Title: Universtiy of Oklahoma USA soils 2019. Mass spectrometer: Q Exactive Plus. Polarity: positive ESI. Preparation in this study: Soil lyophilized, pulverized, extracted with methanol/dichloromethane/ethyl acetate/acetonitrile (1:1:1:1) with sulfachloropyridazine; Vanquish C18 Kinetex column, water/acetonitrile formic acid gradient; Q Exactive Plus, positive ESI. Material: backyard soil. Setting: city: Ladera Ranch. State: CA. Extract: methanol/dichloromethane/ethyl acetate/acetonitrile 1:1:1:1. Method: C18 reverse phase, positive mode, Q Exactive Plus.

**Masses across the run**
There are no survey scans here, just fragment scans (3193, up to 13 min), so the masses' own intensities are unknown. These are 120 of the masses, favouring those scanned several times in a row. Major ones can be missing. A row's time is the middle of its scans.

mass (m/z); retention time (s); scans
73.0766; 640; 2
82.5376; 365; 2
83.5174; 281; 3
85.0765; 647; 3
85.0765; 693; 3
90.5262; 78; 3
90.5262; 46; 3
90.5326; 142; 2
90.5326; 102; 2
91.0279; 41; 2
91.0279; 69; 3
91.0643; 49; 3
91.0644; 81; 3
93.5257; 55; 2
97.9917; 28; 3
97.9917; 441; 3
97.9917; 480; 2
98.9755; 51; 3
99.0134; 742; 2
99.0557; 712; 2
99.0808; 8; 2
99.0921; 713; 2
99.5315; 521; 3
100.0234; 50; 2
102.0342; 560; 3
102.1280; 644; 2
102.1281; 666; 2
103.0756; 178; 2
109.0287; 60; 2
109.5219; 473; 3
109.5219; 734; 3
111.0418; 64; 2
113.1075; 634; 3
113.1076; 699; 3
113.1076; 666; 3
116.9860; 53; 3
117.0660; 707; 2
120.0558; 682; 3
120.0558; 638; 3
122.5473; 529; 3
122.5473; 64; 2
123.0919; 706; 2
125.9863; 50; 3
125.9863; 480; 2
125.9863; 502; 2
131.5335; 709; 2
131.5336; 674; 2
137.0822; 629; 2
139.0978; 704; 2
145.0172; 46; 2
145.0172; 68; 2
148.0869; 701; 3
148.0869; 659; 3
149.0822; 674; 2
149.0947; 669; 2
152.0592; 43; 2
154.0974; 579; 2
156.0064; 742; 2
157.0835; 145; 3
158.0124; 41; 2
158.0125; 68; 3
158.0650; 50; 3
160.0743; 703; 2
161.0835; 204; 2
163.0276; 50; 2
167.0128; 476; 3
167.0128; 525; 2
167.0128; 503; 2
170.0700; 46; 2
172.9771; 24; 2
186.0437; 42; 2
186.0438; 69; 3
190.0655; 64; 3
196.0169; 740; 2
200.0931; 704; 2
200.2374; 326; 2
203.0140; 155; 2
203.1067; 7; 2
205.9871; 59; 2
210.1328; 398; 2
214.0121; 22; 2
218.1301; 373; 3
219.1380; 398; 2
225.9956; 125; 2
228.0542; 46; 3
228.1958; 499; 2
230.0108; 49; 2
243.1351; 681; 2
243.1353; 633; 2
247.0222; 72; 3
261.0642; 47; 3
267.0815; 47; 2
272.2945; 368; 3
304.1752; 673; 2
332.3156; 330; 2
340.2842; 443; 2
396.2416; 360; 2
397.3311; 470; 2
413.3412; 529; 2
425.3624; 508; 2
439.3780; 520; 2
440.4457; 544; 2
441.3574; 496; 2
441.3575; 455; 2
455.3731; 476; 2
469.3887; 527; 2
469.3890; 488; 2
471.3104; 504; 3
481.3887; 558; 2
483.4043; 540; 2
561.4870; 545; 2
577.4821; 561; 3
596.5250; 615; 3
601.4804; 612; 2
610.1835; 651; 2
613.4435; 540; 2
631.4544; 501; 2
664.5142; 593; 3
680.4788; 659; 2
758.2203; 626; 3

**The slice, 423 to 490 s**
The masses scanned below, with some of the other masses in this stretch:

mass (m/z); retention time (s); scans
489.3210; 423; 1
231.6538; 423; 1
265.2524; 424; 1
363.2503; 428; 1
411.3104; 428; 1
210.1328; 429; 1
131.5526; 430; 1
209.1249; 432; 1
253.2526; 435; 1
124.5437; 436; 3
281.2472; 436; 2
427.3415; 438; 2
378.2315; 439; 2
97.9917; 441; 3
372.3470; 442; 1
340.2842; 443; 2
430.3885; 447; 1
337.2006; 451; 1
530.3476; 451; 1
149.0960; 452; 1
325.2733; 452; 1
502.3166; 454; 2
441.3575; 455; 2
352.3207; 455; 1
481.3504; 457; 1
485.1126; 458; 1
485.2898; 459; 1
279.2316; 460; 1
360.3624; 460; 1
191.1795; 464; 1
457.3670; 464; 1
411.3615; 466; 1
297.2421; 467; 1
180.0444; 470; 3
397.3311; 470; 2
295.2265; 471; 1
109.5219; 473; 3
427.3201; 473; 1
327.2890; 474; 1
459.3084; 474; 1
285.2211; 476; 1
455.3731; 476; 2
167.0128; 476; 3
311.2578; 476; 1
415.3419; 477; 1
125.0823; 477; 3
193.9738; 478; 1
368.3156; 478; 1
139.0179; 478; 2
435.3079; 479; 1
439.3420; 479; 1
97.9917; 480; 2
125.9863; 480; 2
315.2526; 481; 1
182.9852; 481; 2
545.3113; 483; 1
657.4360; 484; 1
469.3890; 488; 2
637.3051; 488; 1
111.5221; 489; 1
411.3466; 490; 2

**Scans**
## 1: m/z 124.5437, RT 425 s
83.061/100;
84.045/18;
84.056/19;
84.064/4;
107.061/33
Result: No confident formula. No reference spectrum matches.

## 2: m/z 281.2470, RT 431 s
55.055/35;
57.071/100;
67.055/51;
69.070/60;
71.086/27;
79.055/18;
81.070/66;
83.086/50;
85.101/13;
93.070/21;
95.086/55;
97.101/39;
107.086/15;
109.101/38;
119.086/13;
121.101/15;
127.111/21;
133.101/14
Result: Composition C18H33O2+; not identified further. Confidence 1.00. Class: Fatty Acyls.
Peak formulas, by exact mass:
  133.101 C10H13+
  127.111 C8H15O+ loss of C10H18O
  121.101 C9H13+ loss of C9H20O2
  119.086 C9H11+
  109.101 C8H13+ loss of C10H20O2
  107.086 C8H11+ loss of C10H22O2
  97.101 C7H13+ loss of C11H20O2
  95.086 C7H11+ loss of C11H22O2
  93.070 C7H9+ loss of C11H24O2
  85.101 C6H13+ loss of C12H20O2
  83.086 C6H11+ loss of C12H22O2
  81.070 C6H9+
  79.055 C6H7+
  71.086 C5H11+
  69.070 C5H9+
  67.055 C5H7+
  57.071 C4H9+
  55.055 C4H7+

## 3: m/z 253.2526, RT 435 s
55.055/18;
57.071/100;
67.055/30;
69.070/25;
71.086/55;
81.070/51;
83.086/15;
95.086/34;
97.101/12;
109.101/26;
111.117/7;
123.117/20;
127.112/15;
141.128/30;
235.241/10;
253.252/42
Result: Composition C17H33O+; not identified further. Confidence 1.00. Class: Fatty Acyls.
Peak formulas, by exact mass:
  253.252 C17H33O+ precursor
  141.128 C9H17O+ loss of C8H16
  127.112 C8H15O+ loss of C9H18
  123.117 C9H15+ loss of C8H18O
  111.117 C8H15+ loss of C9H18O
  109.101 C8H13+ loss of C9H20O
  97.101 C7H13+ loss of C10H20O
  95.086 C7H11+ loss of C10H22O
  83.086 C6H11+ loss of C11H22O
  81.070 C6H9+ loss of C11H24O
  71.086 C5H11+ loss of C12H22O
  69.070 C5H9+ loss of C12H24O
  67.055 C5H7+ loss of C12H26O
  57.071 C4H9+ loss of C13H24O
  55.055 C4H7+ loss of C13H26O

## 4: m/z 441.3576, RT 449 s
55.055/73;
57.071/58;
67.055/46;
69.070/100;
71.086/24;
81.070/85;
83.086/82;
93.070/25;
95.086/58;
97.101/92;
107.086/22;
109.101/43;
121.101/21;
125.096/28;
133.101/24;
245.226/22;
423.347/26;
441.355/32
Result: Tentative composition C26H49O5+. Confidence 0.63.
Peak formulas, by exact mass:
  441.355 C26H49O5+ precursor
  423.347 C26H47O4+ loss of H2O
  133.101 C10H13+
  125.096 C8H13O+
  121.101 C9H13+
  109.101 C8H13+
  107.086 C8H11+
  97.101 C7H13+
  95.086 C7H11+
  93.070 C7H9+
  83.086 C6H11+
  81.070 C6H9+
  71.086 C5H11+
  69.070 C5H9+
  67.055 C5H7+
  57.071 C4H9+
  55.055 C4H7+

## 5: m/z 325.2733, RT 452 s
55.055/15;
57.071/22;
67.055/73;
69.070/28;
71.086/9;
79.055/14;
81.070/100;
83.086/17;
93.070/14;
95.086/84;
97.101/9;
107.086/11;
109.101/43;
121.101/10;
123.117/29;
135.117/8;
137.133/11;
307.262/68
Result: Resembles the [M+H]+ spectrum of FA 18:2;O (m/z 297.2424); the precursor differs by +C2H4. That gives C20H36O3 ([M+H]+). Suggests C2H4 more (chain two carbons longer, or two methyls). The formula is firmer than the structure.
Peak formulas, by exact mass:
  137.133 C10H17+ loss of C10H20O3
  135.117 C10H15+ loss of C10H22O3
  123.117 C9H15+
  121.101 C9H13+
  109.101 C8H13+
  107.086 C8H11+
  97.101 C7H13+
  95.086 C7H11+
  93.070 C7H9+
  83.086 C6H11+
  81.070 C6H9+
  79.055 C6H7+
  71.086 C5H11+
  69.070 C5H9+
  67.055 C5H7+
  57.071 C4H9+
  55.055 C4H7+

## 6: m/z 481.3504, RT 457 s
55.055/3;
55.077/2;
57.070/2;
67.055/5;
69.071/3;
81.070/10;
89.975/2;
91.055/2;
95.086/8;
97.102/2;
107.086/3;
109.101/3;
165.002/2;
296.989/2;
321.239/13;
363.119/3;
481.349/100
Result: Small ions: 109.101 C8H13+, 107.086 C8H11+, 97.102 C7H13+, 95.086 C7H11+, 91.055 C7H7+, 81.070 C6H9+, 69.071 C5H9+, 67.055 C5H7+, 57.070 C4H9+. No confident formula. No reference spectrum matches.

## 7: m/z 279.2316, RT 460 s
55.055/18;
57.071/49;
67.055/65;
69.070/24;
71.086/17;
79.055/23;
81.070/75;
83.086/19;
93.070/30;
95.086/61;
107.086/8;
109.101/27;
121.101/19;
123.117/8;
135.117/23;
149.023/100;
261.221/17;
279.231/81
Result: Composition C18H31O2+; not identified further. Confidence 1.00. Class: Fatty Acyls.
Peak formulas, by exact mass:
  279.231 C18H31O2+ precursor
  135.117 C10H15+ loss of C8H16O2
  123.117 C9H15+ loss of C9H16O2
  121.101 C9H13+ loss of C9H18O2
  109.101 C8H13+ loss of C10H18O2
  107.086 C8H11+ loss of C10H20O2
  95.086 C7H11+ loss of C11H20O2
  93.070 C7H9+ loss of C11H22O2
  83.086 C6H11+ loss of C12H20O2
  81.070 C6H9+ loss of C12H22O2
  79.055 C6H7+
  71.086 C5H11+
  69.070 C5H9+
  67.055 C5H7+
  57.071 C4H9+
  55.055 C4H7+

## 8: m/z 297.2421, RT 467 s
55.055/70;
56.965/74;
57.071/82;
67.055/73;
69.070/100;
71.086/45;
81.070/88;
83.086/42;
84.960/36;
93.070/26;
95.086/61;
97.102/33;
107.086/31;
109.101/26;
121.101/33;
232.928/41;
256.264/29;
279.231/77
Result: Composition C18H33O3+; not identified further. Another ion of the same compound would help confirm this. Confidence 0.95.
Peak formulas, by exact mass:
  121.101 C9H13+ loss of C9H20O3
  109.101 C8H13+ loss of C10H20O3
  107.086 C8H11+ loss of C10H22O3
  97.102 C7H13+
  95.086 C7H11+
  93.070 C7H9+
  83.086 C6H11+
  81.070 C6H9+
  71.086 C5H11+
  69.070 C5H9+
  67.055 C5H7+
  57.071 C4H9+
  55.055 C4H7+

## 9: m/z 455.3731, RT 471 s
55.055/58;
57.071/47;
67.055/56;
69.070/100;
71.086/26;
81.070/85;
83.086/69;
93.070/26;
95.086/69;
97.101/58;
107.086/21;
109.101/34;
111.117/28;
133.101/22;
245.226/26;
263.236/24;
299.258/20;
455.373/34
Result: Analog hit: MG 24:1 | [M+H]+ | delta +13.9793 | +O -H2. So [M+H]+ of C27H50O5. Most simply CH2 oxidized to a carbonyl, position undetermined. The scaffold is a hypothesis.
Peak formulas, by exact mass:
  455.373 C27H51O5+ precursor
  133.101 C10H13+
  111.117 C8H15+
  109.101 C8H13+
  107.086 C8H11+
  97.101 C7H13+
  95.086 C7H11+
  93.070 C7H9+
  83.086 C6H11+
  81.070 C6H9+
  71.086 C5H11+
  69.070 C5H9+
  67.055 C5H7+
  57.071 C4H9+
  55.055 C4H7+

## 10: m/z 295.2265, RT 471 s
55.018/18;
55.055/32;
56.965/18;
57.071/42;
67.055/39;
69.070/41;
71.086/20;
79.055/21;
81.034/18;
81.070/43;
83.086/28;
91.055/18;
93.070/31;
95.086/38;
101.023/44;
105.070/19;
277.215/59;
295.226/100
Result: Composition C18H31O3+; not identified further. Confidence 1.00.
Peak formulas, by exact mass:
  295.226 C18H31O3+ precursor
  105.070 C8H9+ loss of C10H22O3
  101.023 C4H5O3+ loss of C14H26
  95.086 C7H11+
  93.070 C7H9+
  91.055 C7H7+
  83.086 C6H11+
  81.070 C6H9+
  81.034 C5H5O+
  79.055 C6H7+
  71.086 C5H11+
  69.070 C5H9+
  67.055 C5H7+
  57.071 C4H9+
  55.055 C4H7+
  55.018 C3H3O+

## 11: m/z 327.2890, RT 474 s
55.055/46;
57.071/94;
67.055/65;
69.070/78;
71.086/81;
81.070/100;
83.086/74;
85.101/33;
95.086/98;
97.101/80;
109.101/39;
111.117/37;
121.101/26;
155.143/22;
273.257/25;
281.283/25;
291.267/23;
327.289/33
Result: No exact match. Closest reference: 9,10-Dihydroxystearic acid, CCCCCCCCC(O)C(O)CCCCCCCC(=O)O ([M+H-H2O]+ 299.2581), shifted by +28.0313 (+C2H4). Ion formula C20H39O3+. Likely change: C2H4 more (chain two carbons longer, or two methyls). The link is tentative.
Peak formulas, by exact mass:
  327.289 C20H39O3+ precursor
  273.257 C20H33+ loss of 3 H2O
  155.143 C10H19O+ loss of C10H20O2
  111.117 C8H15+
  109.101 C8H13+
  97.101 C7H13+
  95.086 C7H11+
  85.101 C6H13+
  83.086 C6H11+
  81.070 C6H9+
  71.086 C5H11+
  69.070 C5H9+
  67.055 C5H7+
  57.071 C4H9+
  55.055 C4H7+

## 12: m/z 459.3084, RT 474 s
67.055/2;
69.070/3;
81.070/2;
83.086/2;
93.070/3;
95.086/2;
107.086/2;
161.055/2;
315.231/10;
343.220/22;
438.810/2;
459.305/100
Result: Small ions: 107.086 C8H11+, 95.086 C7H11+, 93.070 C7H9+, 83.086 C6H11+, 81.070 C6H9+, 69.070 C5H9+, 67.055 C5H7+. No confident formula. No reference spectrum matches.

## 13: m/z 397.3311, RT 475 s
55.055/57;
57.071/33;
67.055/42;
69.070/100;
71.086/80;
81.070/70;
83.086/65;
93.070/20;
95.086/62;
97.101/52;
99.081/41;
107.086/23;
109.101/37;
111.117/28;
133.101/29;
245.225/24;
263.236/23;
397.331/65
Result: Composition C24H45O4+; not identified further. Confidence 1.00. Class: Fatty Acyls.
Peak formulas, by exact mass:
  397.331 C24H45O4+ precursor
  133.101 C10H13+
  111.117 C8H15+
  109.101 C8H13+
  107.086 C8H11+
  99.081 C6H11O+
  97.101 C7H13+
  95.086 C7H11+
  93.070 C7H9+
  83.086 C6H11+
  81.070 C6H9+
  71.086 C5H11+
  69.070 C5H9+
  67.055 C5H7+
  57.071 C4H9+
  55.055 C4H7+

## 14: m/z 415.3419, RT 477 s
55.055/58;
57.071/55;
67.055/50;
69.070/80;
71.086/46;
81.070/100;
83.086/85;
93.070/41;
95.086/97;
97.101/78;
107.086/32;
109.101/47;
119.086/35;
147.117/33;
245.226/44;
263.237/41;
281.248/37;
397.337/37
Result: Level 3: related to the [M+CH3OH+H]+ ion of Nephromopsic acid, CCCCCCCCCCCCCC1OC(=O)C(C)C1C(=O)O, with +C4H8 (+56.0626 Da). Ion C24H47O5+, neutral C23H42O4. Reads as C4H8 more (longer chain). The scaffold is a hypothesis.
Peak formulas, by exact mass:
  281.248 C18H33O2+ loss of C6H14O3
  147.117 C11H15+
  119.086 C9H11+
  109.101 C8H13+
  107.086 C8H11+
  97.101 C7H13+
  95.086 C7H11+
  93.070 C7H9+
  83.086 C6H11+
  81.070 C6H9+
  71.086 C5H11+
  69.070 C5H9+
  67.055 C5H7+
  57.071 C4H9+
  55.055 C4H7+

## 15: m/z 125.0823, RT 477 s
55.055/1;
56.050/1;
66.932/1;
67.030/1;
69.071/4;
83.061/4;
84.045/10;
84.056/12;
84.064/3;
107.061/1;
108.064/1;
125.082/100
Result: Small ions: 84.056 C3H6N3+, 84.045 C4H6NO+, 83.061 C4H7N2+, 69.071 C5H9+, 67.030 C3H3N2+. No confident formula. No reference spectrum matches.

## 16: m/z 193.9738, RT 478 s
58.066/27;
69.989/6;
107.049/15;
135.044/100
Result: No confident formula. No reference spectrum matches.

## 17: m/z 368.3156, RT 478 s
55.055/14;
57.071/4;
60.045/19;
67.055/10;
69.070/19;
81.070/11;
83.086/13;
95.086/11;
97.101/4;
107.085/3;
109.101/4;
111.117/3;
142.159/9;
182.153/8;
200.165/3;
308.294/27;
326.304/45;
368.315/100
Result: Composition C22H42NO3+; not identified further. Confidence 0.98.
Peak formulas, by exact mass:
  368.315 C22H42NO3+ precursor
  200.165 C11H22NO2+ loss of C11H20O
  182.153 C11H20NO+ loss of C11H22O2
  142.159 C9H20N+
  111.117 C8H15+
  109.101 C8H13+
  107.085 C8H11+
  97.101 C7H13+
  95.086 C7H11+
  83.086 C6H11+
  81.070 C6H9+
  69.070 C5H9+
  67.055 C5H7+
  60.045 C2H6NO+
  57.071 C4H9+
  55.055 C4H7+

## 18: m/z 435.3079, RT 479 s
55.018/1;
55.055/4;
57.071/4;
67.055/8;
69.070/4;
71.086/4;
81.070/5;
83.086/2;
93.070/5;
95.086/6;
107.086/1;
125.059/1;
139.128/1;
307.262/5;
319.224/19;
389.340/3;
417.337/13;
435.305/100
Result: Small ions: 107.086 C8H11+, 95.086 C7H11+, 93.070 C7H9+, 83.086 C6H11+, 81.070 C6H9+, 71.086 C5H11+, 69.070 C5H9+, 67.055 C5H7+, 57.071 C4H9+, 55.055 C4H7+, 55.018 C3H3O+. No confident formula. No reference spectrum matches.

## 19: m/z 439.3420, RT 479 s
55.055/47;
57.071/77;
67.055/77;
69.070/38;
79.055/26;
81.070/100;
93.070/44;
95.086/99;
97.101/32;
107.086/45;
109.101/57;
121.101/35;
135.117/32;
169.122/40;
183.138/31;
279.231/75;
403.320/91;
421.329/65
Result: Small ions: 169.122 C10H17O2+, 135.117 C10H15+, 121.101 C9H13+, 109.101 C8H13+, 107.086 C8H11+, 97.101 C7H13+, 95.086 C7H11+, 93.070 C7H9+, 81.070 C6H9+, 79.055 C6H7+, 69.070 C5H9+, 67.055 C5H7+, 57.071 C4H9+. No confident formula. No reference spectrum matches.

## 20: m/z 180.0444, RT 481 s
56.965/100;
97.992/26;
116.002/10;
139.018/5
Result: Reads as calcium adduct ion (CaC6H10N3O+). Confidence 0.90.

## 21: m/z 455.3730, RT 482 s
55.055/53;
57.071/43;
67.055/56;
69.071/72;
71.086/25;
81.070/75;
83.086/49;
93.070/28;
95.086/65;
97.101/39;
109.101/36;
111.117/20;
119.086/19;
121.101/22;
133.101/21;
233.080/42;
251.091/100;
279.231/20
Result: Small ions: 133.101 C10H13+, 121.101 C9H13+, 119.086 C9H11+, 111.117 C8H15+, 109.101 C8H13+, 97.101 C7H13+, 95.086 C7H11+, 93.070 C7H9+, 83.086 C6H11+, 81.070 C6H9+, 71.086 C5H11+, 69.071 C5H9+, 67.055 C5H7+, 57.071 C4H9+, 55.055 C4H7+. No confident formula. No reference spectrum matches.

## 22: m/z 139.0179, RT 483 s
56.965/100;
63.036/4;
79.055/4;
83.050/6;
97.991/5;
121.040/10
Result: Reads as calcium adduct ion (CaC4H7N2O+). This scan alone may not settle the call. Confidence 0.90.

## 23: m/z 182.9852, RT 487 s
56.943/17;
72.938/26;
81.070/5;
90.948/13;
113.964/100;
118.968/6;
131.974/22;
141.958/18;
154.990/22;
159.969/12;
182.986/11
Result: Likely inorganic or metal-containing ion. Confidence 0.80.

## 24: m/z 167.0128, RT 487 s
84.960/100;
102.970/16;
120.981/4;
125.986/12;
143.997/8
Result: Likely inorganic or metal-containing ion. Confidence 0.80.

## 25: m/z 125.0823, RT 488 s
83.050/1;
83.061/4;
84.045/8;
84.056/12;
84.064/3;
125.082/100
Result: Small ions: 84.056 C3H6N3+, 84.045 C4H6NO+, 83.061 C4H7N2+, 83.050 C5H7O+. No confident formula. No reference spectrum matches.

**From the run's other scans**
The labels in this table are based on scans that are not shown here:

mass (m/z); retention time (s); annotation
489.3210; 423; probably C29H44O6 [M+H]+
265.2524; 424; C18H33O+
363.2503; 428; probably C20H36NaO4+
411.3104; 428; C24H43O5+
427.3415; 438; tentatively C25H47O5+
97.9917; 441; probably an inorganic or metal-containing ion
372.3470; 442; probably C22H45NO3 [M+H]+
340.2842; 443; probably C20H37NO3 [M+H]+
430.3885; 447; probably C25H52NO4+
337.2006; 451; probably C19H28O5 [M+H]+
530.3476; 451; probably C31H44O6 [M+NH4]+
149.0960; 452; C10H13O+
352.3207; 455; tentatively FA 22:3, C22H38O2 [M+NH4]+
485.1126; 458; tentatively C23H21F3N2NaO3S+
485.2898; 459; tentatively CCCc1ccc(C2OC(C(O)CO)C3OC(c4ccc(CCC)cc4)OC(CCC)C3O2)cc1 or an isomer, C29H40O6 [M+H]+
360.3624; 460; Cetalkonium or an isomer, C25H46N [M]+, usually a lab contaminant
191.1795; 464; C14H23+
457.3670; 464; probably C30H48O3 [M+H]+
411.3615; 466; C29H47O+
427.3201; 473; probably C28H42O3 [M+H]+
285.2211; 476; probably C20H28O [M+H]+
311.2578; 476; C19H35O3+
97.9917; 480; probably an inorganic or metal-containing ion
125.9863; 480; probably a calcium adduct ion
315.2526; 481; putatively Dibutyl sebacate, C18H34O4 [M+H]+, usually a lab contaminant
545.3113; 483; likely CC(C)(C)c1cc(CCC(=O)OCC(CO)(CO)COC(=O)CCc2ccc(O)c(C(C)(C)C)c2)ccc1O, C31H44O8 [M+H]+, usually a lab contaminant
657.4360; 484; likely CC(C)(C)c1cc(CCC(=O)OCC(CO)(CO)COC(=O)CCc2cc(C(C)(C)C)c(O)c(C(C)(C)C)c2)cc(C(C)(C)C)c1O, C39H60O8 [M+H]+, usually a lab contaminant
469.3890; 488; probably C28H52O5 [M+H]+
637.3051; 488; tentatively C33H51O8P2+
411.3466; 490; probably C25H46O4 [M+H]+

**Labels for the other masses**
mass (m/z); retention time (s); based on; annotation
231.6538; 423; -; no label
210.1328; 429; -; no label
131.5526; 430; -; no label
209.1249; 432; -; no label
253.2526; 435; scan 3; C17H33O+
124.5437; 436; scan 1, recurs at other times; no label (perhaps background, or a peak's tail)
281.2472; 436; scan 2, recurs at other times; C18H33O2+ (perhaps background, or a peak's tail)
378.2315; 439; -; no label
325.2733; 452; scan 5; probably C20H36O3 [M+H]+
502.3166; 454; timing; probably [M+NH4]+ of the molecule that gives 485.2898 (C29H40O6)
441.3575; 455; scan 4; tentatively C26H49O5+
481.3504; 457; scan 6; no label
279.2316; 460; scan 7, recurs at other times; C18H31O2+ (perhaps background, or a peak's tail)
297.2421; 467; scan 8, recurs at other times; probably C18H33O3+ (perhaps background, or a peak's tail)
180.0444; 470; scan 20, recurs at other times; probably a calcium adduct ion (perhaps background, or a peak's tail)
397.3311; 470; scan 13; C24H45O4+
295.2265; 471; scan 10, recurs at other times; C18H31O3+ (perhaps background, or a peak's tail)
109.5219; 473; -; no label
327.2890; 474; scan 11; C20H39O3+
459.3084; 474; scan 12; no label
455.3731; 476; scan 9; probably C27H50O5 [M+H]+
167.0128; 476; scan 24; probably an inorganic or metal-containing ion
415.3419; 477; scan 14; probably C23H42O4 [M+CH3OH+H]+
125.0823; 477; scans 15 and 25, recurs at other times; no label (perhaps background, or a peak's tail)
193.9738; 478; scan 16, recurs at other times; no label (perhaps background, or a peak's tail)
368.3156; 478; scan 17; C22H42NO3+
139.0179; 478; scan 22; probably a calcium adduct ion
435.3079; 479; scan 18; no label
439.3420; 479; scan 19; no label
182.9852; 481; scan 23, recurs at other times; probably an inorganic or metal-containing ion (perhaps background, or a peak's tail)
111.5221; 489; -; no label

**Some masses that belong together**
- At 459 s, 2 masses probably come from one molecule, tentatively CCCc1ccc(C2OC(C(O)CO)C3OC(c4ccc(CCC)cc4)OC(CCC)C3O2)cc1 or an isomer (C29H40O6): 485.2898 [M+H]+ and 502.3166 [M+NH4]+.